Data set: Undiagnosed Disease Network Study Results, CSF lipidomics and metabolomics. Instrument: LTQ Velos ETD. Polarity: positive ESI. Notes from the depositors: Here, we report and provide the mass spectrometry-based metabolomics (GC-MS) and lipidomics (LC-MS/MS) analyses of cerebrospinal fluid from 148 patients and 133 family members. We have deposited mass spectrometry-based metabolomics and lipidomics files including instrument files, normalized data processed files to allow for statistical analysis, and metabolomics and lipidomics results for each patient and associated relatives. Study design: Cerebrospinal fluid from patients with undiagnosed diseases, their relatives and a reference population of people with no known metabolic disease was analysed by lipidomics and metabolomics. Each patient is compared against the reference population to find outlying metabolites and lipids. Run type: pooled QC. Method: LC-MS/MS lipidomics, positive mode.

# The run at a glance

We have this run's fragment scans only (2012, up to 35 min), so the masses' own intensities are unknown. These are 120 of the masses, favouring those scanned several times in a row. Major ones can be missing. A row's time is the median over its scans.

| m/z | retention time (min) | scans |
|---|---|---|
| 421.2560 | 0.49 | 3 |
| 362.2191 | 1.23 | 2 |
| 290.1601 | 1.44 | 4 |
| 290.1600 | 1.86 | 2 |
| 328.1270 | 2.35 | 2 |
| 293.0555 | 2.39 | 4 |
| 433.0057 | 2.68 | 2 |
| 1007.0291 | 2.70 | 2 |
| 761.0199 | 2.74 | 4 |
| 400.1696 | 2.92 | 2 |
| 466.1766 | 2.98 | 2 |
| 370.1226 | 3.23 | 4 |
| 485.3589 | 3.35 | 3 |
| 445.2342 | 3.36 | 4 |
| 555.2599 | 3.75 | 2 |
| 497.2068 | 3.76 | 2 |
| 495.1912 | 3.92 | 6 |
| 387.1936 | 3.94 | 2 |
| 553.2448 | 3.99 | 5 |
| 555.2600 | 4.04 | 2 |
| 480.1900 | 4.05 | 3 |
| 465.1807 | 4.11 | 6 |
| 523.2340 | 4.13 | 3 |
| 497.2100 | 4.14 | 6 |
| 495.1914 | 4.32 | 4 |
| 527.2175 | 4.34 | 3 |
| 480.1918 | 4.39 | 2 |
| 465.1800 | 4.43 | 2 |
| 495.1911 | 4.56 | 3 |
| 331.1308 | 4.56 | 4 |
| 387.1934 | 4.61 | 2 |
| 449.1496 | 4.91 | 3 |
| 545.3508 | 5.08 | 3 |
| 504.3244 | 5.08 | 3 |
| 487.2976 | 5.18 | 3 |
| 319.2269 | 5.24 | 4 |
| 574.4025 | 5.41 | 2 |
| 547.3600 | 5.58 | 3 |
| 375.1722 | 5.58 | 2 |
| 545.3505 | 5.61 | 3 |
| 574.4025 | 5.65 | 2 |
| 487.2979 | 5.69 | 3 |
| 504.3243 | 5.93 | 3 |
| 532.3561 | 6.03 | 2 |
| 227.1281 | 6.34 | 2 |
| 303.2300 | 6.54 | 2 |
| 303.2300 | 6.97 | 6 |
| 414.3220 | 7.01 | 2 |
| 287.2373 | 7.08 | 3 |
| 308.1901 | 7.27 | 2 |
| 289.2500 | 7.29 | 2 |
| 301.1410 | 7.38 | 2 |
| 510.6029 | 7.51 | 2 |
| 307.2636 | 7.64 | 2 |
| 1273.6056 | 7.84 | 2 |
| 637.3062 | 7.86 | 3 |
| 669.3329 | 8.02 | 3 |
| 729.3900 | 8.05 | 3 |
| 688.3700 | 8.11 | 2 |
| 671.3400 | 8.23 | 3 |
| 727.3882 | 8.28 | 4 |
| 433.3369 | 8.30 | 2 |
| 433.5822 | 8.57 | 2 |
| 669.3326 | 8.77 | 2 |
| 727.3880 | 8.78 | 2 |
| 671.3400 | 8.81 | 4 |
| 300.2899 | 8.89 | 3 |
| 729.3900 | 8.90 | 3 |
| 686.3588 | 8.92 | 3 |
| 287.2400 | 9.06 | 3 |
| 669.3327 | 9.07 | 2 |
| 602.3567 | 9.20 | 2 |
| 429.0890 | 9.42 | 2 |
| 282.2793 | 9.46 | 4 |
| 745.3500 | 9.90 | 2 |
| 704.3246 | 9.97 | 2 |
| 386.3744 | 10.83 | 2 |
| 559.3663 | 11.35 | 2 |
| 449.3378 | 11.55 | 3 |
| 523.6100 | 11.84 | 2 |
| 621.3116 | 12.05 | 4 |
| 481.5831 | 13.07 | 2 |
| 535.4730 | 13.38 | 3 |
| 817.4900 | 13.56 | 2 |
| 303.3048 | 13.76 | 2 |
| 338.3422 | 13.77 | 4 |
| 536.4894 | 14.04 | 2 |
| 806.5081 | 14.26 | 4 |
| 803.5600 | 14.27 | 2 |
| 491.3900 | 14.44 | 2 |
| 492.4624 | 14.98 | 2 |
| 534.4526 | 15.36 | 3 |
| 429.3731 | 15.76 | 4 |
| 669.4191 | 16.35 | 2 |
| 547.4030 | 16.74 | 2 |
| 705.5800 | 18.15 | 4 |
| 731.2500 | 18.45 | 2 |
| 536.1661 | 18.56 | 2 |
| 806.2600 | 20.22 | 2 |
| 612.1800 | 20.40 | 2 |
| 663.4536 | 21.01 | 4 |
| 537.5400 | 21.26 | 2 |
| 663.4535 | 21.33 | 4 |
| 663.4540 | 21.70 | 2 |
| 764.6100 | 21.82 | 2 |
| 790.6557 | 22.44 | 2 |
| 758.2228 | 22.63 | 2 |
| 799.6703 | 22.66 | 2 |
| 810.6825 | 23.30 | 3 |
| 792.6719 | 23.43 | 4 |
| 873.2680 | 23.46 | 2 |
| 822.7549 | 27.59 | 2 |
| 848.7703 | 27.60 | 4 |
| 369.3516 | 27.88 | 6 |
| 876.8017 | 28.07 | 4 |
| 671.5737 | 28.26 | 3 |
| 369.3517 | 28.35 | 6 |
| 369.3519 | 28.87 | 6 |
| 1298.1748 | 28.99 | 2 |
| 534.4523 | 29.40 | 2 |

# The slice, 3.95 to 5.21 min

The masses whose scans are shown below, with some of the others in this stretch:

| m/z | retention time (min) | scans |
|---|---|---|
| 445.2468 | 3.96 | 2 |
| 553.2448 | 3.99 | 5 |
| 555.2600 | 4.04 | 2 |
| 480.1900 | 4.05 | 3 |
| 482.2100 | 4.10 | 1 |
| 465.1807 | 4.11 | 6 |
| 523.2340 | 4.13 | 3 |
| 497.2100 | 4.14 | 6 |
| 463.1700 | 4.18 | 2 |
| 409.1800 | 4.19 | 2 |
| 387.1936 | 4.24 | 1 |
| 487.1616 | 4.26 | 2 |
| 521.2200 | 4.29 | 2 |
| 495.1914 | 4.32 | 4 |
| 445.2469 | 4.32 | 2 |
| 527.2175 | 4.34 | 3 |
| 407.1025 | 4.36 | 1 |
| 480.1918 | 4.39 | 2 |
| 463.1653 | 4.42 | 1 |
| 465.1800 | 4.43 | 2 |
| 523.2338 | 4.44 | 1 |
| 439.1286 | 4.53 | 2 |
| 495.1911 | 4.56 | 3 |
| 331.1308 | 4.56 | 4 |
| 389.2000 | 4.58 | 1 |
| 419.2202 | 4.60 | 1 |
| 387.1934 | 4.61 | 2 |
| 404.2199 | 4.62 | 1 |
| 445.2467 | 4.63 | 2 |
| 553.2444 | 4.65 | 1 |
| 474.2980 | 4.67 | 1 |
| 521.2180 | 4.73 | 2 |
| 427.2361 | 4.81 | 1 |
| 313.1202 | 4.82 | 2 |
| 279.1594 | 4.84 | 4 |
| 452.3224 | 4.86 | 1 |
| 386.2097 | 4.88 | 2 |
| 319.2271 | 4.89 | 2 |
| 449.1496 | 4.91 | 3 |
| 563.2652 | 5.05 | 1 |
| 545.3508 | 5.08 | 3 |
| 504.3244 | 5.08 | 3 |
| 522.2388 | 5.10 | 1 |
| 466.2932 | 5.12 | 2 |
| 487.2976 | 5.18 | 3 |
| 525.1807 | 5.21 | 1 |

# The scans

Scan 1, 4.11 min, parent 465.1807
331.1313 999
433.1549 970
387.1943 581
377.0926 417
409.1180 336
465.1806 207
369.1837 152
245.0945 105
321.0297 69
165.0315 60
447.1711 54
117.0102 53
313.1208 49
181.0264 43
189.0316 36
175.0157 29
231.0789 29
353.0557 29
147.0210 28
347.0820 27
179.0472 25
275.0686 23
Mass differences fit CH4O to 433.1549, C4H8 to 409.1180. Formula candidates: C20H35O8P2+, score 0.81. If right, neutral C20H34O8P2, [M+H]+. If C20H35O8P2+: peaks explained: 447.1711 C20H33O7P2+, 433.1549 C19H31O7P2+, 409.1180 C16H27O8P2+, 377.0926 C15H23O7P2+, 369.1837 C19H30O5P+, 321.0297 C11H15O7P2+, 313.1208 C15H22O5P+, 245.0945 C11H18O4P+, 181.0264 C5H10O5P+, 165.0315 C5H10O4P+. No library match.

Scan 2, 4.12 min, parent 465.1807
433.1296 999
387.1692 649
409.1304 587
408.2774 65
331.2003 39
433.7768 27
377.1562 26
No confident formula. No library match.

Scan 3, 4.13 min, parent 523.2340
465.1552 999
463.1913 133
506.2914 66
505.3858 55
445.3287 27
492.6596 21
Formula candidates: C31H31N4O4+, score 0.08. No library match.

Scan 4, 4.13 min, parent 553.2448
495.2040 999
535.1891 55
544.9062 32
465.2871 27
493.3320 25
Formula candidates: C26H42NaO9S+, score 0.24. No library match.

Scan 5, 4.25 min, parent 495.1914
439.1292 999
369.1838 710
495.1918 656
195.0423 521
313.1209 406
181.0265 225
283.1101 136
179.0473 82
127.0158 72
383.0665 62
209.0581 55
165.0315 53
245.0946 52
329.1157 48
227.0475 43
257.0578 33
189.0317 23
Mass differences fit C4H8 to 439.1292. Formula candidates: C21H37O9P2+, score 0.84. If right, neutral C21H36O9P2, [M+H]+. If C21H37O9P2+: fragments: 439.1292 C17H29O9P2+, 383.0665 C13H21O9P2+, 369.1838 C19H30O5P+, 329.1157 C15H22O6P+, 313.1209 C15H22O5P+, 283.1101 C14H20O4P+, 245.0946 C11H18O4P+, 227.0475 C10H12O4P+, 209.0581 C7H14O5P+, 195.0423 C6H12O5P+, 181.0265 C5H10O5P+, 179.0473 C6H12O4P+, 165.0315 C5H10O4P+, 127.0158 C2H8O4P+. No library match.

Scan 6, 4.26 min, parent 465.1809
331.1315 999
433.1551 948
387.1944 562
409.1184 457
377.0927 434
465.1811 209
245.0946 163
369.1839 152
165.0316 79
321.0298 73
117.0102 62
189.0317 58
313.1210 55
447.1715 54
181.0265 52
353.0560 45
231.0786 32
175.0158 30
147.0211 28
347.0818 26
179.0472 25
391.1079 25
Mass differences fit CH4O to 433.1551, C4H8 to 409.1184. Formula candidates: C20H35O8P2+, score 0.73. If right, neutral C20H34O8P2, [M+H]+. If C20H35O8P2+: fragment formulas: 447.1715 C20H33O7P2+, 433.1551 C19H31O7P2+, 409.1184 C16H27O8P2+, 377.0927 C15H23O7P2+, 369.1839 C19H30O5P+, 353.0560 C12H19O8P2+, 321.0298 C11H15O7P2+, 313.1210 C15H22O5P+, 245.0946 C11H18O4P+, 189.0317 C7H10O4P+, 181.0265 C5H10O5P+, 165.0316 C5H10O4P+. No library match.

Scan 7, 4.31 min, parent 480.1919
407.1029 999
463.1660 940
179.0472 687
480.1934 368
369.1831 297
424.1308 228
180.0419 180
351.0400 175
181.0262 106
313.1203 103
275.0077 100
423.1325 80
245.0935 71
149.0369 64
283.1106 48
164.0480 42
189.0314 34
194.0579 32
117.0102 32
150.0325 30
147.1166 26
Mass differences fit NH3 to 463.1660, C4H8 to 424.1308. Formula candidates: C20H36NO8P2+, score 0.28. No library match.

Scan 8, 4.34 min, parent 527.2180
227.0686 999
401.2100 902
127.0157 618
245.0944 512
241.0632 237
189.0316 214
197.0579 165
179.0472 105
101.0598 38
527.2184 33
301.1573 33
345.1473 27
C22H41O10P2+; most likely C22H40O10P2 as [M+H]+. No structure assigned. Confidence 0.81.
Fragment ions: 127.0157 C2H8O4P+; 179.0472 C6H12O4P+; 189.0316 C7H10O4P+; 197.0579 C6H14O5P+; 227.0686 C7H16O6P+; 241.0632 C11H14O4P+; 245.0944 C11H18O4P+; 401.2100 C20H34O6P+; 527.2184 C22H41O10P2+ precursor
Candidates for C22H40O10P2 [M+H]+, with the chance of each: COP(=O)(OC)OCC(CO)(CO)COP(=O)(OC)Oc1ccc(C(C)(C)C)cc1C(C)(C)C (in silico): 14%; other: 86%

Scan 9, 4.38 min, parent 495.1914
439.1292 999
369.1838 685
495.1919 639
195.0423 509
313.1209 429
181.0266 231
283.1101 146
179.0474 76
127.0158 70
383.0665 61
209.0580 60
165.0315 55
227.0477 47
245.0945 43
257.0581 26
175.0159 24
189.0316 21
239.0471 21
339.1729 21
Mass differences fit C4H8 to 439.1292. Formula candidates: C21H37O9P2+, score 0.84. If right, neutral C21H36O9P2, [M+H]+. If C21H37O9P2+: assigned product ions: 439.1292 C17H29O9P2+, 383.0665 C13H21O9P2+, 369.1838 C19H30O5P+, 313.1209 C15H22O5P+, 283.1101 C14H20O4P+, 245.0945 C11H18O4P+, 227.0477 C10H12O4P+, 209.0580 C7H14O5P+, 195.0423 C6H12O5P+, 181.0266 C5H10O5P+, 179.0474 C6H12O4P+, 165.0315 C5H10O4P+, 127.0158 C2H8O4P+. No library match.

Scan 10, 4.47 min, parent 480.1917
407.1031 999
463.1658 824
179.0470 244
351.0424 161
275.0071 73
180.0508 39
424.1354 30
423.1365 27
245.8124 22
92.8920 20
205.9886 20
Mass differences fit NH3 to 463.1658. Formula candidates: C24H31N3NaO4S+, score 0.10. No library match.

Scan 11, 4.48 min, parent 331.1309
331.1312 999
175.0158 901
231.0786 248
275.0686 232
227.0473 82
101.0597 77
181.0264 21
Tentative composition C15H24O6P+. Confidence 0.50.
Fragment ions: 101.0597 C5H9O2+; 175.0158 C6H8O4P+; 227.0473 C10H12O4P+; 231.0786 C10H16O4P+; 275.0686 C11H16O6P+ (C4H8 lost); 331.1312 C15H24O6P+ precursor
Candidates for C15H23O6P [M+H]+, with the chance of each: CCCCOP(=O)(OCC1(CO)COC1)Oc1ccccc1 (in silico): 15%; other: 85%

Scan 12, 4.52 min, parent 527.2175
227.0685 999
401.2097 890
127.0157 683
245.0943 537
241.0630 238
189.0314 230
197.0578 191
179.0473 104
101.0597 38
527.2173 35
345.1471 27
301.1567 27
C22H41O10P2+; most likely C22H40O10P2 as [M+H]+. No structure assigned. Confidence 0.81.
Fragment ions: 127.0157 C2H8O4P+; 179.0473 C6H12O4P+; 189.0314 C7H10O4P+; 197.0578 C6H14O5P+; 227.0685 C7H16O6P+; 241.0630 C11H14O4P+; 245.0943 C11H18O4P+; 401.2097 C20H34O6P+; 527.2173 C22H41O10P2+ precursor
Candidates for C22H40O10P2 [M+H]+, with the chance of each: COP(=O)(OC)OCC(CO)(CO)COP(=O)(OC)Oc1ccc(C(C)(C)C)cc1C(C)(C)C (in silico): 14%; other: 86%

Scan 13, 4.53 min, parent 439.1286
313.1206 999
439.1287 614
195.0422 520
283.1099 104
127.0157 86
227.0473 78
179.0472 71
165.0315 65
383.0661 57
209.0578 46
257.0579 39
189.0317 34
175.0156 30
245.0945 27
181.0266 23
Formula candidates: C17H29O9P2+, score 0.55; C22H25NaO6P+, score 0.31. If right, neutral C17H28O9P2, [M+H]+. If C17H29O9P2+: fragments: 383.0661 C13H21O9P2+, 313.1206 C15H22O5P+, 283.1099 C14H20O4P+, 227.0473 C10H12O4P+, 209.0578 C7H14O5P+, 195.0422 C6H12O5P+, 179.0472 C6H12O4P+, 165.0315 C5H10O4P+, 127.0157 C2H8O4P+. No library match.

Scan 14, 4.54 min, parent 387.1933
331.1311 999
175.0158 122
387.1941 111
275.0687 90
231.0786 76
Tentative composition C22H23N6O+. This ion alone may not settle the call. Confidence 0.57.
Fragment ions: 331.1311 C18H15N6O+ (C4H8 lost); 387.1941 C22H23N6O+ precursor

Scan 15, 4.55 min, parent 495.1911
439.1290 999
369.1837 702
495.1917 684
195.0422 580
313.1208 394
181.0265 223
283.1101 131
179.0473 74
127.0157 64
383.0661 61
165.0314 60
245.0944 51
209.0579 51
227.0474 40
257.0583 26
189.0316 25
Mass differences fit C4H8 to 439.1290. Formula candidates: C21H37O9P2+, score 0.84. If right, neutral C21H36O9P2, [M+H]+. If C21H37O9P2+: fragment formulas: 439.1290 C17H29O9P2+, 383.0661 C13H21O9P2+, 369.1837 C19H30O5P+, 313.1208 C15H22O5P+, 283.1101 C14H20O4P+, 245.0944 C11H18O4P+, 227.0474 C10H12O4P+, 209.0579 C7H14O5P+, 195.0422 C6H12O5P+, 181.0265 C5H10O5P+, 179.0473 C6H12O4P+, 165.0314 C5H10O4P+, 127.0157 C2H8O4P+. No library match.

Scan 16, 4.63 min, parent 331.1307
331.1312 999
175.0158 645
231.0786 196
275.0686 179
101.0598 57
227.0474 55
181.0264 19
Tentative composition C15H24O6P+. Confidence 0.50.
Fragment ions: 101.0598 C5H9O2+; 175.0158 C6H8O4P+; 227.0474 C10H12O4P+; 231.0786 C10H16O4P+; 275.0686 C11H16O6P+ (C4H8 lost); 331.1312 C15H24O6P+ precursor
Candidates for C15H23O6P [M+H]+, with the chance of each: CCCCOP(=O)(OCC1(CO)COC1)Oc1ccccc1 (in silico): 15%; other: 85%

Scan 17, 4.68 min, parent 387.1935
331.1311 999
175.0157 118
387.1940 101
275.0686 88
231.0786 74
Mass differences fit C4H8 to 331.1311. Formula candidates: C19H32O6P+, score 0.61; C24H28NaO3+, score 0.09. If C19H32O6P+: assigned product ions: 331.1311 C15H24O6P+, 275.0686 C11H16O6P+, 231.0786 C10H16O4P+, 175.0157 C6H8O4P+. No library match.

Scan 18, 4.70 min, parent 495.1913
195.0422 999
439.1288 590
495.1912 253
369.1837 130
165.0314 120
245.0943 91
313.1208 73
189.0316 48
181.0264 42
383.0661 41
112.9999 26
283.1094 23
Mass differences fit C4H8 to 439.1288. Formula candidates: C21H37O9P2+, score 0.73. If right, neutral C21H36O9P2, [M+H]+. If C21H37O9P2+: assigned ions: 439.1288 C17H29O9P2+, 383.0661 C13H21O9P2+, 369.1837 C19H30O5P+, 313.1208 C15H22O5P+, 245.0943 C11H18O4P+, 195.0422 C6H12O5P+, 189.0316 C7H10O4P+, 181.0264 C5H10O5P+, 165.0314 C5H10O4P+. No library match.

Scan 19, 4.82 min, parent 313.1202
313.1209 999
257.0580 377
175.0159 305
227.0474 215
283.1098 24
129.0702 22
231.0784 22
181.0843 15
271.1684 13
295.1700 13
Mass differences fit C4H8 to 257.0580. Formula candidates: C15H22O5P+, score 0.69; C20H18NaO2+, score 0.17. If right, neutral C15H21O5P, [M+H]+. If C15H22O5P+: peaks explained: 283.1098 C14H20O4P+, 257.0580 C11H14O5P+, 231.0784 C10H16O4P+, 227.0474 C10H12O4P+, 175.0159 C6H8O4P+, 129.0702 C10H9+. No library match.

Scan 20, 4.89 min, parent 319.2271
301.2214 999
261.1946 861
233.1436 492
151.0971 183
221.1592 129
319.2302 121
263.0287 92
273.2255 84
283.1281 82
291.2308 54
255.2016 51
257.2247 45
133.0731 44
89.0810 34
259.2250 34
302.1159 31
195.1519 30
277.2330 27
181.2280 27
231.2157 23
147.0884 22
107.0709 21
Tentative composition C20H31O3+. Some main peaks are unassigned, so the spectrum may be mixed.

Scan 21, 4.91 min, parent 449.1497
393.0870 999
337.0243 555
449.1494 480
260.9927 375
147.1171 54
Mass differences fit C4H8 to 393.0870. Fragments with one fitting formula: 147.1171 C11H15+. Formula candidates: C19H31O8P2+, score 0.32. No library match.

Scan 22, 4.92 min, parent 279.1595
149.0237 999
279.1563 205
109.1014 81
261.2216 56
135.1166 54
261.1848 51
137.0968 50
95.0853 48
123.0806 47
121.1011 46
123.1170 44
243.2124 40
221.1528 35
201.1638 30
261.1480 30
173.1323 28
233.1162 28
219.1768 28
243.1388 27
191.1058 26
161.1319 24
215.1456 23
C16H23O4+; most likely C16H22O4 as [M+H]+. No structure assigned. Confidence 0.93. Class: Benzene and substituted derivatives.
Fragment ions: 95.0853 C7H11+; 109.1014 C8H13+; 121.1011 C9H13+; 123.0806 C8H11O+; 123.1170 C9H15+; 135.1166 C10H15+; 137.0968 C9H13O+; 149.0237 C8H5O3+; 279.1563 C16H23O4+ precursor

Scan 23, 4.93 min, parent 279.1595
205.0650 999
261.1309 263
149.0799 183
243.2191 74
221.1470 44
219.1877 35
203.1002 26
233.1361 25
Ion formula C16H23O4+; adduct and structure open. This scan alone may not settle the call. Some main peaks are unassigned, so the spectrum may be mixed.

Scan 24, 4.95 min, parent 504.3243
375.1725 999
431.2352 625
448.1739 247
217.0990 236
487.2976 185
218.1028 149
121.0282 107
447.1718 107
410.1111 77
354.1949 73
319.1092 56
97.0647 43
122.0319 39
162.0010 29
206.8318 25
Tentative composition C29H47NO4P+. Confidence 0.59.
Fragment ions: 97.0647 C6H9O+; 217.0990 C10H18O3P+; 319.1092 C17H20O4P+; 375.1725 C21H28O4P+; 431.2352 C25H36O4P+ (C4H11N lost); 487.2976 C29H44O4P+ (NH3 lost)
Candidates for C29H43O4P [M+NH4]+, with the chance of each: CC(C)(C)c1cc2c(c(C(C)(C)C)c1)OP(=O)(O)Oc1c(cc(C(C)(C)C)cc1C(C)(C)C)C2: 47%; other: 53%

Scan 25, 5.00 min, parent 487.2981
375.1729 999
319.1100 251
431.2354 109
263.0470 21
[M+H]+ of C29H43O4P; best candidate, uncertain: CC(C)(C)c1cc2c(c(C(C)(C)C)c1)OP(=O)(O)Oc1c(cc(C(C)(C)C)cc1C(C)(C)C)C2. Confidence 0.54. Class: Organic phosphoric acids and derivatives.
Fragment ions: 319.1100 C17H20O4P+; 375.1729 C21H28O4P+; 431.2354 C25H36O4P+ (C4H8 lost)
Candidates for C29H43O4P [M+H]+, with the chance of each: CC(C)(C)c1cc2c(c(C(C)(C)C)c1)OP(=O)(O)Oc1c(cc(C(C)(C)C)cc1C(C)(C)C)C2: 54%; CC(C)(C)c1ccc2c(C(C)(C)C)c1Cc1c(C(C)(C)C)ccc(c1C(C)(C)C)OP(=O)(O)O2: 4%; COP1(=O)Oc2c(cc(C(C)(C)C)cc2C(C)(C)C)-c2cc(C(C)(C)C)cc(C(C)(C)C)c2O1: 4%; CC(C)(C)c1cc2c(c(C(C)(C)C)c1)Cc1c(cc(C(C)(C)C)cc1C(C)(C)C)OP(=O)(O)O2: 4%; other: 34%

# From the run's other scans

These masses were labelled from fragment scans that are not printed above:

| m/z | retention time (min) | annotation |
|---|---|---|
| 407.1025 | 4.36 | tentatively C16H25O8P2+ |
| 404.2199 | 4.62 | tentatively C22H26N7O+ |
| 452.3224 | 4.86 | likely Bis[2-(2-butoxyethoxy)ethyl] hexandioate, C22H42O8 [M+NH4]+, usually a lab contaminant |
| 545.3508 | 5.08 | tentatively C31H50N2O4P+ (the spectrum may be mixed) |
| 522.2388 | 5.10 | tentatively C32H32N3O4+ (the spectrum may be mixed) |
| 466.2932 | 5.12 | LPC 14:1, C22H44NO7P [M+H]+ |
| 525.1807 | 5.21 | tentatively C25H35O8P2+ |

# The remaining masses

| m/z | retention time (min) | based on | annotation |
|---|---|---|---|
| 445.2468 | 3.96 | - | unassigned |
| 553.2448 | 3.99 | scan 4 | unassigned |
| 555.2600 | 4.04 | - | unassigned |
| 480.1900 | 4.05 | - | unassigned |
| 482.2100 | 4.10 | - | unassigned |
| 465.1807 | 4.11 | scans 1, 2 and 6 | unassigned |
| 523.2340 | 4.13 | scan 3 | unassigned |
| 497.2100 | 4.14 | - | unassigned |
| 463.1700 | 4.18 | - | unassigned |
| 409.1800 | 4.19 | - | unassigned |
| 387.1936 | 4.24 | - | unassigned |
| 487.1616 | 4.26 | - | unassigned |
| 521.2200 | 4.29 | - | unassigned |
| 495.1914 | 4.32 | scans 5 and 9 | unassigned |
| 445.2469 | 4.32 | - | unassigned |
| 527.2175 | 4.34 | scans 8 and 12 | probably C22H40O10P2 [M+H]+ |
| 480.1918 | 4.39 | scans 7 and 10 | unassigned |
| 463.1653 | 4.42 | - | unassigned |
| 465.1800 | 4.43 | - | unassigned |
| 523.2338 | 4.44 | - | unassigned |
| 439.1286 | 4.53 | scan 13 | unassigned |
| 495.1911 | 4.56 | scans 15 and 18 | unassigned |
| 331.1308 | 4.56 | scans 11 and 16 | tentatively C15H24O6P+ |
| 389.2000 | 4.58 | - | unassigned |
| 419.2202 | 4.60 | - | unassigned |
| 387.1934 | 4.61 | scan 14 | tentatively C22H23N6O+ |
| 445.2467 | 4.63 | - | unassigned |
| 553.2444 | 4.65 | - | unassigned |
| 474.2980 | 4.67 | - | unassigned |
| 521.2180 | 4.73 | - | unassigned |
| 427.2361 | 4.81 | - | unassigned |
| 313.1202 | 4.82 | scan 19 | unassigned |
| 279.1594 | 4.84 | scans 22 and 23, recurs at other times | probably C16H22O4 [M+H]+ (perhaps background, or a peak's tail) |
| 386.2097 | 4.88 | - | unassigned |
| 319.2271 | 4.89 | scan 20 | tentatively C20H31O3+ (the spectrum may be mixed) |
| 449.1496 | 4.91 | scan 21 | unassigned |
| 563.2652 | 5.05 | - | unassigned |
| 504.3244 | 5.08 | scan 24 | tentatively C29H47NO4P+ |
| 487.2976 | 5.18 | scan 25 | tentatively CC(C)(C)c1cc2c(c(C(C)(C)C)c1)OP(=O)(O)Oc1c(cc(C(C)(C)C)cc1C(C)(C)C)C2, C29H43O4P [M+H]+, usually a lab contaminant |